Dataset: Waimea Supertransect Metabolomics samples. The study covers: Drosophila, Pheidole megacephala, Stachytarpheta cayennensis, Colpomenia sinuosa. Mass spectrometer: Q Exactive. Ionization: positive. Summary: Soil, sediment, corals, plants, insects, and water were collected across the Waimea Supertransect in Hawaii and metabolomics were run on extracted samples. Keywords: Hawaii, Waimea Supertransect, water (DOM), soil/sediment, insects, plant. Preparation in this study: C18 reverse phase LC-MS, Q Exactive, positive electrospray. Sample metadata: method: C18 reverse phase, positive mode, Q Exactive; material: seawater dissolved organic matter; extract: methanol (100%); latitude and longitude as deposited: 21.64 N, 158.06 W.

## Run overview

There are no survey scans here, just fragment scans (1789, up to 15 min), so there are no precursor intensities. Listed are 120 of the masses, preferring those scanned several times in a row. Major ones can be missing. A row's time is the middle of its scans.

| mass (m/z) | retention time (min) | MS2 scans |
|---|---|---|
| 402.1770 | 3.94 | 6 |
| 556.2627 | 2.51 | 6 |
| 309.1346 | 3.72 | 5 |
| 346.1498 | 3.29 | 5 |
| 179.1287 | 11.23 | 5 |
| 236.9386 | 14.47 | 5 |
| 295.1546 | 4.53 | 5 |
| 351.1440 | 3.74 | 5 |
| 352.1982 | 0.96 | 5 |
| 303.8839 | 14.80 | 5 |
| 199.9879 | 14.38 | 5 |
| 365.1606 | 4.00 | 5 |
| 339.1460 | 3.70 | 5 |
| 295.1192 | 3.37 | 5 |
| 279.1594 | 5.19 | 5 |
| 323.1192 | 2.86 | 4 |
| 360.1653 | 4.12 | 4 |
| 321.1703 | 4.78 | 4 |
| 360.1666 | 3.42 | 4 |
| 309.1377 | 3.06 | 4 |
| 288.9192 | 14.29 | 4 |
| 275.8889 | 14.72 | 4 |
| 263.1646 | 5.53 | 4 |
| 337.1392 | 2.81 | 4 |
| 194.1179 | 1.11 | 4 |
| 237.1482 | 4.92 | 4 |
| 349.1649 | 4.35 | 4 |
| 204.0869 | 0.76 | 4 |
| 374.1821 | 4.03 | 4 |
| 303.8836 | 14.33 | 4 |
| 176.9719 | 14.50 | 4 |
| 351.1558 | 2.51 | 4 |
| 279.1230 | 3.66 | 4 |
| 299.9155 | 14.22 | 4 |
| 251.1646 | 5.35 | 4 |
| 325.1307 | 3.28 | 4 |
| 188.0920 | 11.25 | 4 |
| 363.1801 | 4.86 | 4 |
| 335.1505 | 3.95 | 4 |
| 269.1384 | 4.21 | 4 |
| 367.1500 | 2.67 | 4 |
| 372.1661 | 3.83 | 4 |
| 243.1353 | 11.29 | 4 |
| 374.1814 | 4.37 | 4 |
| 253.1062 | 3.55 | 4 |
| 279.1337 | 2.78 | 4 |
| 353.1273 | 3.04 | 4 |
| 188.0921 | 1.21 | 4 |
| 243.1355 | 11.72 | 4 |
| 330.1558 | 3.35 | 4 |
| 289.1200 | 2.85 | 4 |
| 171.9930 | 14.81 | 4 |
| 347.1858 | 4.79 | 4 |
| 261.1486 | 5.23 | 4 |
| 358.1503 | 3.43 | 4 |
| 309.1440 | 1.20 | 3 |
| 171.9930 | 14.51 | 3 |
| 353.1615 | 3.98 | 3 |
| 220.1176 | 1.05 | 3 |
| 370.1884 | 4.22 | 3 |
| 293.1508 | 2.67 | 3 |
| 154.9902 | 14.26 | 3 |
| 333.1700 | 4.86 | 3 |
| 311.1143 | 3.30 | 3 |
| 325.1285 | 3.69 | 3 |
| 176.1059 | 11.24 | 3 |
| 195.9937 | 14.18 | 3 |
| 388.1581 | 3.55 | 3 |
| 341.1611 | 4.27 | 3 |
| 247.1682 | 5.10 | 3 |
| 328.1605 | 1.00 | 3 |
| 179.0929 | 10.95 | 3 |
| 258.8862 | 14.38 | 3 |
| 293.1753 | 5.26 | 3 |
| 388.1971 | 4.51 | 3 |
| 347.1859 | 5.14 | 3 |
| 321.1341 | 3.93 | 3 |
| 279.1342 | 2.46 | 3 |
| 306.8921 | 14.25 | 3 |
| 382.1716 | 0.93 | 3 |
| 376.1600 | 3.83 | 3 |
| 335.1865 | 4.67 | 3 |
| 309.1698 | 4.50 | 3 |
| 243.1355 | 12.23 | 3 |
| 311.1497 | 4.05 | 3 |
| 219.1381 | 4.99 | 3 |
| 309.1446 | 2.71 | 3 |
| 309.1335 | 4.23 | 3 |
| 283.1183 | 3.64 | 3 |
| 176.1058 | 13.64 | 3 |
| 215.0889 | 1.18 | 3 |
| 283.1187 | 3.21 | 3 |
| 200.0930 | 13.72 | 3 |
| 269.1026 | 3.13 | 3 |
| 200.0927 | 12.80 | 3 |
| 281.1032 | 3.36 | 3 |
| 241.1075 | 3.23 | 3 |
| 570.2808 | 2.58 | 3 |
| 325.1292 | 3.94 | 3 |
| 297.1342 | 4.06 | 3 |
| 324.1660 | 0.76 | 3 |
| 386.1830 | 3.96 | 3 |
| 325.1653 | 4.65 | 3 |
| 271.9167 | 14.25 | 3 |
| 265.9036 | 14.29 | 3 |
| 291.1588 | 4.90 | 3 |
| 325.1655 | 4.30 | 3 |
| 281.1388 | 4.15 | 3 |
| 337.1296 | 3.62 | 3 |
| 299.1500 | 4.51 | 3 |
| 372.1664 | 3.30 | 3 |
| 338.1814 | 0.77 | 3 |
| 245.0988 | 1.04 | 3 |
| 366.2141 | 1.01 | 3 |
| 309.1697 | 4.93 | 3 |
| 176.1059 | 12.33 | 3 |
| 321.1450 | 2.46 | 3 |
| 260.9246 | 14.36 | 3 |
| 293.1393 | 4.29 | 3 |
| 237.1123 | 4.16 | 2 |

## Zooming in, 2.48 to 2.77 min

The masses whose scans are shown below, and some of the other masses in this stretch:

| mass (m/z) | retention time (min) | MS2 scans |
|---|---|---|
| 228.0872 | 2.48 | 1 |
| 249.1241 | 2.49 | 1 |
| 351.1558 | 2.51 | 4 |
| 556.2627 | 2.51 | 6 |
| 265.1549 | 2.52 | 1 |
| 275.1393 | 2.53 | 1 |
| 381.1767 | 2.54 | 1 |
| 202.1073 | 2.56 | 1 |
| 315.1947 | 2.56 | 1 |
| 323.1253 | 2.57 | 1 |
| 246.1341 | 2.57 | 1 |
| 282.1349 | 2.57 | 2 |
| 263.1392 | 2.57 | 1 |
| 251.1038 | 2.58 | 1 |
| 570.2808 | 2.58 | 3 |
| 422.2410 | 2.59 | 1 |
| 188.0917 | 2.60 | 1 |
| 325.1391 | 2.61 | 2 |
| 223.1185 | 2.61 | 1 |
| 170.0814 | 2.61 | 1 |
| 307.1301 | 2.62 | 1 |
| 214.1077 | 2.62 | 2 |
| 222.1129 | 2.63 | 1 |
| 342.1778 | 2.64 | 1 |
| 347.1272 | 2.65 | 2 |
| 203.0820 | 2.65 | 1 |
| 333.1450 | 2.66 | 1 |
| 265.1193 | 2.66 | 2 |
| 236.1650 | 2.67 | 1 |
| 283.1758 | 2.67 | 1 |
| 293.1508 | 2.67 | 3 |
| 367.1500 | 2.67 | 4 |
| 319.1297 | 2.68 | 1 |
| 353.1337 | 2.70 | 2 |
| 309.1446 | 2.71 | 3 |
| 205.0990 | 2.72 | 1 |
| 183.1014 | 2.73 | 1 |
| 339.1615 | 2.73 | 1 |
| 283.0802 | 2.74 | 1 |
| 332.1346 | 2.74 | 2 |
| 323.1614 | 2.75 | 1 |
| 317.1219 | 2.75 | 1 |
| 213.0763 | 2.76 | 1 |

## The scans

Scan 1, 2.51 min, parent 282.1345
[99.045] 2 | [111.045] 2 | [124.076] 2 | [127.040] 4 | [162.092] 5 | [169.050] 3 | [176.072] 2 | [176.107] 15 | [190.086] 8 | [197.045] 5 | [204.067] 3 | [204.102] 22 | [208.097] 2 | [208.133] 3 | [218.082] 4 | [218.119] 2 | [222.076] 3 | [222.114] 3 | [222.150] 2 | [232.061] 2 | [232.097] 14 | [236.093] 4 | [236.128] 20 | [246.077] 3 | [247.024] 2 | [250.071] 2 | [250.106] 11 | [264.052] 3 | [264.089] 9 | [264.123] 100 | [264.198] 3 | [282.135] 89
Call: Likely formula C14H19NO5 ([M+H]+, ion C14H20NO5+).
Peak formulas, by exact mass: 127.040 C6H7O3+; 162.092 C10H12NO+; 176.107 C11H14NO+; 190.086 C11H12NO2+ (loss of C3H8O3); 197.045 C9H9O5+ (loss of C5H11N); 204.102 C12H14NO2+ (loss of C2H6O3); 232.097 C13H14NO3+; 236.128 C13H18NO3+ (loss of CH2O2); 264.123 C14H18NO4+ (loss of H2O); 282.135 precursor

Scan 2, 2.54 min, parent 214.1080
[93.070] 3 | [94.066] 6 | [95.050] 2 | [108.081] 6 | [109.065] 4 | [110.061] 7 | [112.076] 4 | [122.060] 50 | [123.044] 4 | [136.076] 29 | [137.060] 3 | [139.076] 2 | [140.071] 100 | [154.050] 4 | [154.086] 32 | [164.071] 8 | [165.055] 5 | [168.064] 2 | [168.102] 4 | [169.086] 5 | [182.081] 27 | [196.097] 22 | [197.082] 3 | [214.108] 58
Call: Likely formula C10H15NO4 ([M+H]+, ion C10H16NO4+).
Peak formulas, by exact mass: 94.066 C6H8N+; 108.081 C7H10N+; 110.061 C6H8NO+; 122.060 C7H8NO+ (loss of C3H8O3); 136.076 C8H10NO+ (loss of C2H6O3); 140.071 C7H10NO2+ (loss of C3H6O2); 154.086 C8H12NO2+ (loss of C2H4O2); 164.071 C9H10NO2+; 165.055 C9H9O3+; 168.102 C9H14NO2+ (loss of CH2O2); 169.086 C9H13O3+ (loss of CH3NO); 182.081 C9H12NO3+ (loss of CH4O); 196.097 C10H14NO3+ (loss of H2O); 214.108 precursor

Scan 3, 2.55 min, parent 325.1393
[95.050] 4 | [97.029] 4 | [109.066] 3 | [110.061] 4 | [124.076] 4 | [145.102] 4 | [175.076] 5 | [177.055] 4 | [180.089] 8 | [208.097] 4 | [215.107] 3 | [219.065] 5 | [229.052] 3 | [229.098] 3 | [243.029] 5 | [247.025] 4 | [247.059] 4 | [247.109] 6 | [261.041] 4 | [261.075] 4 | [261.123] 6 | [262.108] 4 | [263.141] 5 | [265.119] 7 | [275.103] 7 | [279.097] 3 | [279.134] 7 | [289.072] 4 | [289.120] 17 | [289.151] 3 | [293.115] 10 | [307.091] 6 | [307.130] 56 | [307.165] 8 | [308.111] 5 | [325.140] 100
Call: Tentative composition C15H21N2O6+.
Peak formulas, by exact mass: 95.050 C6H7O+; 97.029 C5H5O2+; 109.066 C7H9O+; 110.061 C6H8NO+; 124.076 C7H10NO+; 145.102 C11H13+; 175.076 C11H11O2+; 177.055 C10H9O3+; 180.089 C9H12N2O2+•; 208.097 C11H14NO3+; 215.107 C14H15O2+; 219.065 C12H11O4+; 229.052 C13H9O4+; 229.098 C13H13N2O2+; 247.059 C13H11O5+; 247.109 C13H15N2O3+ (loss of C2H6O3); 261.123 C14H17N2O3+ (loss of CH2O2 + H2O); 262.108 C14H16NO4+ (loss of CH5NO2); 263.141 C14H19N2O3+ (loss of CH2O3); 265.119 C13H17N2O4+ (loss of C2H4O2); 275.103 C14H15N2O4+; 279.097 C13H15N2O5+ (loss of C2H6O); 279.134 C14H19N2O4+ (loss of CH2O2); 289.120 C15H17N2O4+ (loss of 2 H2O); 293.115 C14H17N2O5+ (loss of CH4O); 307.130 C15H19N2O5+ (loss of H2O); 325.140 precursor
Possible structures for C15H20N2O6 [M+H]+ (probability): 0.10 Quinoxalinedione + 2Methyl +, Cc1cc2[nH]c(=O)c(=O)n(CC(O)C(O)C(O)CO)c2cc1C; 0.90 not listed

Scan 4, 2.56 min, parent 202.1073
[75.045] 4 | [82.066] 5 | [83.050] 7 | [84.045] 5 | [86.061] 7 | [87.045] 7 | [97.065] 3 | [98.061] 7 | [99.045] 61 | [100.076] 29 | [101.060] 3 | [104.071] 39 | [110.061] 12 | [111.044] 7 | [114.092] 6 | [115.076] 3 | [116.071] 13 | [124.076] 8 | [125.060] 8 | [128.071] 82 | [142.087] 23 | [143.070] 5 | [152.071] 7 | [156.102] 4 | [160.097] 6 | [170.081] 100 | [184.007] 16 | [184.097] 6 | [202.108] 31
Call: Composition C9H16NO4+; not identified further.
Peak formulas, by exact mass: 82.066 C5H8N+; 83.050 C5H7O+; 84.045 C4H6NO+; 86.061 C4H8NO+; 87.045 C4H7O2+; 98.061 C5H8NO+; 99.045 C5H7O2+; 100.076 C5H10NO+; 104.071 C4H10NO2+ (loss of C5H6O2); 110.061 C6H8NO+ (loss of C3H8O3); 111.044 C6H7O2+ (loss of C3H9NO2); 114.092 C6H12NO+ (loss of C3H4O3); 116.071 C5H10NO2+ (loss of C4H6O2); 124.076 C7H10NO+ (loss of C2H6O3); 125.060 C7H9O2+ (loss of C2H7NO2); 128.071 C6H10NO2+ (loss of C3H6O2); 142.087 C7H12NO2+ (loss of C2H4O2); 143.070 C7H11O3+ (loss of C2H5NO); 152.071 C8H10NO2+; 160.097 C7H14NO3+ (loss of C2H2O); 170.081 C8H12NO3+ (loss of CH4O); 184.097 C9H14NO3+ (loss of H2O); 202.108 precursor

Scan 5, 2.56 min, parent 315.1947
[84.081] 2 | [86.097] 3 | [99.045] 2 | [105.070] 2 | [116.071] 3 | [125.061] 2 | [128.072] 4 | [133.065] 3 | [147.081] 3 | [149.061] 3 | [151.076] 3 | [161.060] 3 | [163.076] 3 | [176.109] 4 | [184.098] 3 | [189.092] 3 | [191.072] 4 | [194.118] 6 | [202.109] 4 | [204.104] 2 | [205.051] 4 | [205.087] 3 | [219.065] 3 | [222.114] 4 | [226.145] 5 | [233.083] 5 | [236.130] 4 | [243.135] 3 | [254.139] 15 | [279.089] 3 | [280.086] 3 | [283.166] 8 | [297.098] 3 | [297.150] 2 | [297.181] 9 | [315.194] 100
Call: By mass alone: 105.070 C8H9+, 86.097 C5H12N+, 84.081 C5H10N+. Commonly read as 86.097 (leucine or isoleucine immonium), 84.081 (lysine or pipecolate immonium), though other structures fit.

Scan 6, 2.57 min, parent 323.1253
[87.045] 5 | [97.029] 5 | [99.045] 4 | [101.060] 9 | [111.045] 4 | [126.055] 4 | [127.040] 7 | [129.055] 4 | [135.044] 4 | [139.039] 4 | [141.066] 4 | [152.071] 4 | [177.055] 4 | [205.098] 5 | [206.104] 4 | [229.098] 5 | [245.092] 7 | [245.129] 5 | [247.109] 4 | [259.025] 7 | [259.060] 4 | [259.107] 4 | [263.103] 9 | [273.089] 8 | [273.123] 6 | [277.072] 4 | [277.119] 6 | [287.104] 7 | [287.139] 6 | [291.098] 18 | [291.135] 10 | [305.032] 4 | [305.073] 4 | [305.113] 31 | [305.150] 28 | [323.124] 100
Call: Composition C15H19N2O6+; not identified further.
Peak formulas, by exact mass: 87.045 C4H7O2+; 97.029 C5H5O2+; 99.045 C5H7O2+; 101.060 C5H9O2+; 111.045 C6H7O2+; 126.055 C6H8NO2+; 127.040 C6H7O3+; 129.055 C6H9O3+; 135.044 C8H7O2+; 139.039 C7H7O3+; 141.066 C6H9N2O2+; 152.071 C8H10NO2+; 177.055 C10H9O3+; 205.098 C11H13N2O2+; 229.098 C13H13N2O2+ (loss of C2H6O4); 245.092 C13H13N2O3+ (loss of C2H6O3); 245.129 C14H17N2O2+ (loss of CH2O4); 247.109 C13H15N2O3+ (loss of C2H4O3); 259.060 C14H11O5+; 259.107 C11H17NO6+•; 263.103 C13H15N2O4+ (loss of C2H4O2); 273.089 C14H13N2O4+; 277.072 C14H13O6+ (loss of CH6N2); 277.119 C14H17N2O4+ (loss of CH2O2); 287.104 C15H15N2O4+ (loss of 2 H2O); 291.098 C14H15N2O5+ (loss of CH4O); 305.113 C15H17N2O5+ (loss of H2O); 323.124 precursor

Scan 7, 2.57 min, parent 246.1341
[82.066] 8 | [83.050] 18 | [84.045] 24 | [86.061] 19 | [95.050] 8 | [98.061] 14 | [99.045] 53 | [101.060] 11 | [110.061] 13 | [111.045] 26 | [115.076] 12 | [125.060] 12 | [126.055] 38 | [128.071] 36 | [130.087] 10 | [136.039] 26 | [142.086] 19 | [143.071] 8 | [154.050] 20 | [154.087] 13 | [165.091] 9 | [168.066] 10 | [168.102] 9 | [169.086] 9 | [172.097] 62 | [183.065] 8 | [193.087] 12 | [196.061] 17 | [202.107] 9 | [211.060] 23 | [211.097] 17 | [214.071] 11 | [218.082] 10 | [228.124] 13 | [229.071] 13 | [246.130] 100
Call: Losses from the precursor: H2O to 228.124, H2O + NH3 to 211.097. Tentative formulas, best first: C11H20NO5+, score 0.84. Top candidate: [M+H]+ of C11H19NO5. Assuming C11H20NO5+: peaks explained: 228.124 C11H18NO4+, 211.097 C11H15O4+, 202.107 C9H16NO4+, 193.087 C11H13O3+, 183.065 C9H11O4+, 172.097 C8H14NO3+, 169.086 C9H13O3+, 168.102 C9H14NO2+, 168.066 C8H10NO3+, 165.091 C10H13O2+, 154.087 C8H12NO2+, 143.071 C7H11O3+, 142.086 C7H12NO2+, 130.087 C6H12NO2+, 128.071 C6H10NO2+, 126.055 C6H8NO2+, 125.060 C7H9O2+, 115.076 C6H11O2+, 111.045 C6H7O2+, 110.061 C6H8NO+, 101.060 C5H9O2+, 99.045 C5H7O2+, 98.061 C5H8NO+, 95.050 C6H7O+, 86.061 C4H8NO+, 84.045 C4H6NO+, 83.050 C5H7O+, 82.066 C5H8N+.

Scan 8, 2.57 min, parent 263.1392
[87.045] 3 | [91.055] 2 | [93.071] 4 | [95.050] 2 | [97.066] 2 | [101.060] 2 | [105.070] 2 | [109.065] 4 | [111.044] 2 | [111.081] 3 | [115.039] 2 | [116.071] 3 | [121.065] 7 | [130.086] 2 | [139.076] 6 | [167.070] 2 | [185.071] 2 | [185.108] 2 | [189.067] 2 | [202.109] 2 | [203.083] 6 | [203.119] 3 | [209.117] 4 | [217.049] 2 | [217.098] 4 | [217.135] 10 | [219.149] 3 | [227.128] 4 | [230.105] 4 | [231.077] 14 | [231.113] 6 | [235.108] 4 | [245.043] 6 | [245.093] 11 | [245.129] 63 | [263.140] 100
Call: Composition C14H19N2O3+; not identified further.
Peak formulas, by exact mass: 87.045 C4H7O2+; 93.071 C7H9+; 109.065 C7H9O+; 111.081 C7H11O+; 121.065 C8H9O+; 139.076 C8H11O2+; 203.083 C11H11N2O2+ (loss of C3H8O); 209.117 C12H17O3+ (loss of C2H2N2); 217.098 C12H13N2O2+ (loss of C2H6O); 217.135 C13H17N2O+ (loss of CH2O2); 219.149 C13H19N2O+ (loss of CO2); 231.113 C13H15N2O2+ (loss of CH4O); 235.108 C12H15N2O3+ (loss of C2H4); 245.129 C14H17N2O2+ (loss of H2O); 263.140 precursor

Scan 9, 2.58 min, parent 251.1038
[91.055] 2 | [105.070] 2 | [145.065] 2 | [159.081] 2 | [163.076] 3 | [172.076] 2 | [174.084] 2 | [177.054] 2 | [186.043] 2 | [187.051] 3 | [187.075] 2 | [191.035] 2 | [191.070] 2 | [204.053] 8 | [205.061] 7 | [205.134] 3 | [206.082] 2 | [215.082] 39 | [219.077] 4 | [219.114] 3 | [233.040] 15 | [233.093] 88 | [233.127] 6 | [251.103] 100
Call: Likely formula C12H14N2O4 ([M+H]+, ion C12H15N2O4+).
Peak formulas, by exact mass: 205.061 C10H9N2O3+ (loss of C2H6O); 215.082 C12H11N2O2+ (loss of 2 H2O); 219.077 C11H11N2O3+ (loss of CH4O); 233.093 C12H13N2O3+ (loss of H2O); 251.103 precursor

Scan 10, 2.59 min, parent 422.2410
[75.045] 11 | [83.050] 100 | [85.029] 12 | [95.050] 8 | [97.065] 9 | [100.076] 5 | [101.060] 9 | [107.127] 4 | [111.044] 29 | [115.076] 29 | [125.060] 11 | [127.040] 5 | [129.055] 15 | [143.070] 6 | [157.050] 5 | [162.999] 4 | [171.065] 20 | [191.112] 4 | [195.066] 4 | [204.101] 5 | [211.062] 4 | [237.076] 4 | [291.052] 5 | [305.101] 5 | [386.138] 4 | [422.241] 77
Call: By mass alone: 85.029 C4H5O2+, 75.045 C3H7O2+. Tentative formulas, best first: C19H36NO9+, score 0.16.

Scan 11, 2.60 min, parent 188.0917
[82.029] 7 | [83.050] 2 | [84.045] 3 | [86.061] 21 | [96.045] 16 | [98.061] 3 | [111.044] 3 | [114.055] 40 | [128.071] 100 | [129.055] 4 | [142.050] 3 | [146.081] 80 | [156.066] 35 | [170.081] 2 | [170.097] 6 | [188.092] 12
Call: Likely formula C8H13NO4 ([M+H]+, ion C8H14NO4+).
Peak formulas, by exact mass: 82.029 C4H4NO+; 86.061 C4H8NO+; 96.045 C5H6NO+ (loss of C3H8O3); 114.055 C5H8NO2+ (loss of C3H6O2); 128.071 C6H10NO2+ (loss of C2H4O2); 146.081 C6H12NO3+ (loss of C2H2O); 156.066 C7H10NO3+ (loss of CH4O); 188.092 precursor

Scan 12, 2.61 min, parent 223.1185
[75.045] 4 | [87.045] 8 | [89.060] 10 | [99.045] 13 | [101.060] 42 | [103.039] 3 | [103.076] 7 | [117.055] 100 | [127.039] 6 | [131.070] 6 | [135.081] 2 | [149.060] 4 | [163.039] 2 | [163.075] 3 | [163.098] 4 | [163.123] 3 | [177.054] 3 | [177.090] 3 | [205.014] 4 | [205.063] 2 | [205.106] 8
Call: Tentative composition C9H19O6+.
Peak formulas, by exact mass: 87.045 C4H7O2+; 89.060 C4H9O2+; 99.045 C5H7O2+; 101.060 C5H9O2+; 103.076 C5H11O2+; 117.055 C5H9O3+; 127.039 C6H7O3+; 131.070 C6H11O3+ (loss of C3H8O3)

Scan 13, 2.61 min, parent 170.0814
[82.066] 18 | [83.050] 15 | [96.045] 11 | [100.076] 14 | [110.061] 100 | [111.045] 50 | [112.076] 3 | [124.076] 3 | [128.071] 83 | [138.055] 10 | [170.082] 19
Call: Comes out with scan 11, and the two masses fit one molecule, C8H13NO4, as [M+H]+ there and [M+H-H2O]+ here. So this ion is probably C8H12NO3+.
Peak formulas, by exact mass: 82.066 C5H8N+ (loss of C3H4O3); 83.050 C5H7O+ (loss of C3H5NO2); 96.045 C5H6NO+ (loss of C3H6O2); 100.076 C5H10NO+ (loss of C3H2O2); 110.061 C6H8NO+ (loss of C2H4O2); 111.045 C6H7O2+ (loss of C2H5NO); 128.071 C6H10NO2+ (loss of C2H2O); 138.055 C7H8NO2+ (loss of CH4O); 170.082 precursor

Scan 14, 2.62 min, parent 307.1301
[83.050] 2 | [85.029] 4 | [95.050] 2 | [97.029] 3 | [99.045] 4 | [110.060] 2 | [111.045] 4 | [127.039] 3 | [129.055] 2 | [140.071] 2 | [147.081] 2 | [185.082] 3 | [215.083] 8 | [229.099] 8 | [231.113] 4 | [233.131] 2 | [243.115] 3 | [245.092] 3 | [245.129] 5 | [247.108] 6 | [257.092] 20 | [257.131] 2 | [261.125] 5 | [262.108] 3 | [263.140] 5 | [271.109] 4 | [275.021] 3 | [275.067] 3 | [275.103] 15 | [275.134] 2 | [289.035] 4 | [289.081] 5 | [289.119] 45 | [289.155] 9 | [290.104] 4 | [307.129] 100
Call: Composition C15H19N2O5+; not identified further.
Peak formulas, by exact mass: 83.050 C5H7O+; 85.029 C4H5O2+; 95.050 C6H7O+; 97.029 C5H5O2+; 99.045 C5H7O2+; 110.060 C6H8NO+; 111.045 C6H7O2+; 127.039 C6H7O3+; 129.055 C6H9O3+; 140.071 C7H10NO2+; 147.081 C10H11O+; 185.082 C9H13O4+; 215.083 C12H11N2O2+ (loss of C3H8O3); 229.099 C13H13N2O2+ (loss of C2H6O3); 231.113 C13H15N2O2+ (loss of C2H4O3); 233.131 C13H17N2O2+ (loss of C2H2O3); 243.115 C14H15N2O2+ (loss of CH2O2 + H2O); 245.092 C13H13N2O3+ (loss of C2H6O2); 245.129 C14H17N2O2+ (loss of CH2O3); 247.108 C13H15N2O3+ (loss of C2H4O2); 257.092 C14H13N2O3+; 261.125 C14H17N2O3+ (loss of CH2O2); 262.108 C14H16NO4+ (loss of CH3NO); 263.140 C14H19N2O3+ (loss of CO2); 271.109 C15H15N2O3+ (loss of 2 H2O); 275.103 C14H15N2O4+ (loss of CH4O); 289.119 C15H17N2O4+ (loss of H2O); 290.104 C15H16NO5+ (loss of NH3); 307.129 precursor

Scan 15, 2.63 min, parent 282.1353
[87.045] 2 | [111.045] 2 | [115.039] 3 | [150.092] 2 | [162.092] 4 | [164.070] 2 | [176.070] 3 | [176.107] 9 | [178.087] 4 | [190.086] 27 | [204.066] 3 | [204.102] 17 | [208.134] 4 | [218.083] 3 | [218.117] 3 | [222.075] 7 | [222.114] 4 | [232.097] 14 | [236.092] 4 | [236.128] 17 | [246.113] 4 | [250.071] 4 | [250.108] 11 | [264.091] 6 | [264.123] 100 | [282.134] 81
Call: Likely formula C14H19NO5 ([M+H]+, ion C14H20NO5+).
Peak formulas, by exact mass: 162.092 C10H12NO+; 176.107 C11H14NO+; 190.086 C11H12NO2+ (loss of C3H8O3); 204.102 C12H14NO2+ (loss of C2H6O3); 222.114 C12H16NO3+ (loss of C2H4O2); 232.097 C13H14NO3+; 236.128 C13H18NO3+ (loss of CH2O2); 250.108 C13H16NO4+ (loss of CH4O); 264.123 C14H18NO4+ (loss of H2O); 282.134 precursor

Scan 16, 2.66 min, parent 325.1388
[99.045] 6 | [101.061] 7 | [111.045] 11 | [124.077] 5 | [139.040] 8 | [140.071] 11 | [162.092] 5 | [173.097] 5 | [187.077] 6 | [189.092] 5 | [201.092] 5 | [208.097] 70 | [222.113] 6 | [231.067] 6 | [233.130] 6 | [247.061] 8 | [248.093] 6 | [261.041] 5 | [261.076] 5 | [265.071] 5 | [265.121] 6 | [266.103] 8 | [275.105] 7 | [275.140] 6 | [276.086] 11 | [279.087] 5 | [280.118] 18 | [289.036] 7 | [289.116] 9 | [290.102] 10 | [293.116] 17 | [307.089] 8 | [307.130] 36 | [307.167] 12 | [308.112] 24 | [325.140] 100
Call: Composition C15H21N2O6+; not identified further.
Peak formulas, by exact mass: 99.045 C5H7O2+; 101.061 C5H9O2+; 111.045 C6H7O2+; 124.077 C7H10NO+; 139.040 C7H7O3+; 140.071 C7H10NO2+; 162.092 C10H12NO+; 173.097 C12H13O+; 187.077 C12H11O2+; 189.092 C12H13O2+; 201.092 C13H13O2+; 208.097 C11H14NO3+; 222.113 C12H16NO3+; 231.067 C13H11O4+; 233.130 C13H17N2O2+ (loss of C2H4O4); 247.061 C13H11O5+; 248.093 C13H14NO4+ (loss of C2H7NO2); 261.076 C14H13O5+; 265.071 C13H13O6+ (loss of C2H8N2); 265.121 C13H17N2O4+ (loss of C2H4O2); 266.103 C13H16NO5+ (loss of C2H5NO); 275.105 C14H15N2O4+; 276.086 C14H14NO5+; 279.087 C14H15O6+ (loss of CH6N2); 280.118 C14H18NO5+ (loss of CH3NO); 290.102 C15H16NO5+ (loss of H2O + NH3); 293.116 C14H17N2O5+ (loss of CH4O); 307.130 C15H19N2O5+ (loss of H2O); 308.112 C15H18NO6+ (loss of NH3); 325.140 precursor

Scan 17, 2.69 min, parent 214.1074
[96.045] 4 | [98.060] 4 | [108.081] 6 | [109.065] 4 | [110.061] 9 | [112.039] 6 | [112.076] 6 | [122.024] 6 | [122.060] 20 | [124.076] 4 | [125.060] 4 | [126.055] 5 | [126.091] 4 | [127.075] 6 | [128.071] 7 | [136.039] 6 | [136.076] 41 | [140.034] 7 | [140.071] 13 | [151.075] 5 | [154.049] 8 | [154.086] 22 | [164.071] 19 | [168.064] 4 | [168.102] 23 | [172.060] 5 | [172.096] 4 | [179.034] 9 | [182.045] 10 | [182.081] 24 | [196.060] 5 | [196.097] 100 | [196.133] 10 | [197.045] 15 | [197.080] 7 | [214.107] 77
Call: Likely formula C10H15NO4 ([M+H]+, ion C10H16NO4+).
Peak formulas, by exact mass: 96.045 C5H6NO+; 108.081 C7H10N+; 110.061 C6H8NO+; 112.039 C5H6NO2+; 112.076 C6H10NO+; 122.060 C7H8NO+ (loss of C3H8O3); 126.055 C6H8NO2+ (loss of C4H8O2); 127.075 C7H11O2+ (loss of C3H5NO2); 128.071 C6H10NO2+ (loss of C4H6O2); 136.039 C7H6NO2+; 136.076 C8H10NO+ (loss of C2H6O3); 140.034 C6H6NO3+ (loss of C4H10O); 140.071 C7H10NO2+ (loss of C3H6O2); 151.075 C9H11O2+ (loss of CH5NO2); 154.049 C7H8NO3+ (loss of C3H8O); 154.086 C8H12NO2+ (loss of C2H4O2); 164.071 C9H10NO2+; 168.102 C9H14NO2+ (loss of CH2O2); 172.060 C7H10NO4+ (loss of C3H6); 182.081 C9H12NO3+ (loss of CH4O); 196.097 C10H14NO3+ (loss of H2O); 214.107 precursor

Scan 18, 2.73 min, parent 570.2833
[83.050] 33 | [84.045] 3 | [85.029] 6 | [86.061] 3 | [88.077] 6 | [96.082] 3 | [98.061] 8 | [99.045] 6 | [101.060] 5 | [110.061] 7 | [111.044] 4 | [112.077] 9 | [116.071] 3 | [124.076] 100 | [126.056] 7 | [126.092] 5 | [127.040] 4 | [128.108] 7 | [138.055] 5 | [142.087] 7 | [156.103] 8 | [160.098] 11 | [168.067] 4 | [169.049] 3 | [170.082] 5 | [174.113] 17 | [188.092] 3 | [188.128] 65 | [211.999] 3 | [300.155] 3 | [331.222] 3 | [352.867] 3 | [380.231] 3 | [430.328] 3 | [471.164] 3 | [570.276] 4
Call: By mass alone: 112.077 C6H10NO+, 99.045 C5H7O2+, 88.077 C4H10NO+, 85.029 C4H5O2+. Tentative formulas, best first: C28H45NO9P+, score 0.20.

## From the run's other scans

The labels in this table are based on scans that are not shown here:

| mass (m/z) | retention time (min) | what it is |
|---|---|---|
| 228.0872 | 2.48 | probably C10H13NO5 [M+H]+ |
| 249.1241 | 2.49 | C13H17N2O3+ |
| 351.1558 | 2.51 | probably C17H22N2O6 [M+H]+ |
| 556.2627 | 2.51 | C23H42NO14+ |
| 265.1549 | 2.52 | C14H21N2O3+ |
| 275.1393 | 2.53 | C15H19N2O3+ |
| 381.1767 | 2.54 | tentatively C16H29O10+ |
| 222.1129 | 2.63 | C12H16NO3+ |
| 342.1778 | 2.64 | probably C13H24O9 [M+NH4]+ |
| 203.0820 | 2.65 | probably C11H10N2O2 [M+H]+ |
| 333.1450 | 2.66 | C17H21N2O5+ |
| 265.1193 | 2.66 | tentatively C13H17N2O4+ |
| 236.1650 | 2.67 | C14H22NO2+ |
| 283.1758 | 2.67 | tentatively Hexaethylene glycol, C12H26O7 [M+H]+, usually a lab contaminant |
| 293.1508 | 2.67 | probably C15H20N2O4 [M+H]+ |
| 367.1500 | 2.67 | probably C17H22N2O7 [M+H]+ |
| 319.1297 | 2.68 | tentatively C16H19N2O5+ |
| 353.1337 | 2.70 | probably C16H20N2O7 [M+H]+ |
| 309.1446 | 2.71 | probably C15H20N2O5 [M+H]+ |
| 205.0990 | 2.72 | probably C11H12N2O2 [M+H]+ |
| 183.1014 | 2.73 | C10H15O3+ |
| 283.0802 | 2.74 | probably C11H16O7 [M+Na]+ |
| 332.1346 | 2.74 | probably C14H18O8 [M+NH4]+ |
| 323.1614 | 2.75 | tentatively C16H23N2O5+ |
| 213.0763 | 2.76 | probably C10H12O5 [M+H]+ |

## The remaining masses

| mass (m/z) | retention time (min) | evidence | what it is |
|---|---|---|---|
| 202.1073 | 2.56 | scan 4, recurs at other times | C9H16NO4+ (perhaps background, or a peak's tail) |
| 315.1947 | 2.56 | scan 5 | unlabelled |
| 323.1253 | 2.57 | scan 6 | C15H19N2O6+ |
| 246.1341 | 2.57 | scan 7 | unlabelled |
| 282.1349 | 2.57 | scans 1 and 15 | probably C14H19NO5 [M+H]+ |
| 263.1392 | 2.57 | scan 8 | C14H19N2O3+ |
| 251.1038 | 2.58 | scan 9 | probably C12H14N2O4 [M+H]+ |
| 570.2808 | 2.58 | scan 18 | unlabelled |
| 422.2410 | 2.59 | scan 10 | unlabelled |
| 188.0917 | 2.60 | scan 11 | probably C8H13NO4 [M+H]+ |
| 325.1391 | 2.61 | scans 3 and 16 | tentatively C15H21N2O6+ |
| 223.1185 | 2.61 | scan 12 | tentatively C9H19O6+ |
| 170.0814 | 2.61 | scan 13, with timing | probably [M+H-H2O]+ of the molecule that gives 188.0917 (C8H13NO4) |
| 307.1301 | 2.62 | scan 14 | C15H19N2O5+ |
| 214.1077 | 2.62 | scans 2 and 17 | probably C10H15NO4 [M+H]+ |
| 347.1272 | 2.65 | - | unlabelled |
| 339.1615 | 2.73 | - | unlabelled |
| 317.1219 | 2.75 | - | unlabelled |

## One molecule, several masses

- At 2.60 min, 2 masses probably come from one molecule, C8H13NO4: 188.0917 [M+H]+ and 170.0814 [M+H-H2O]+.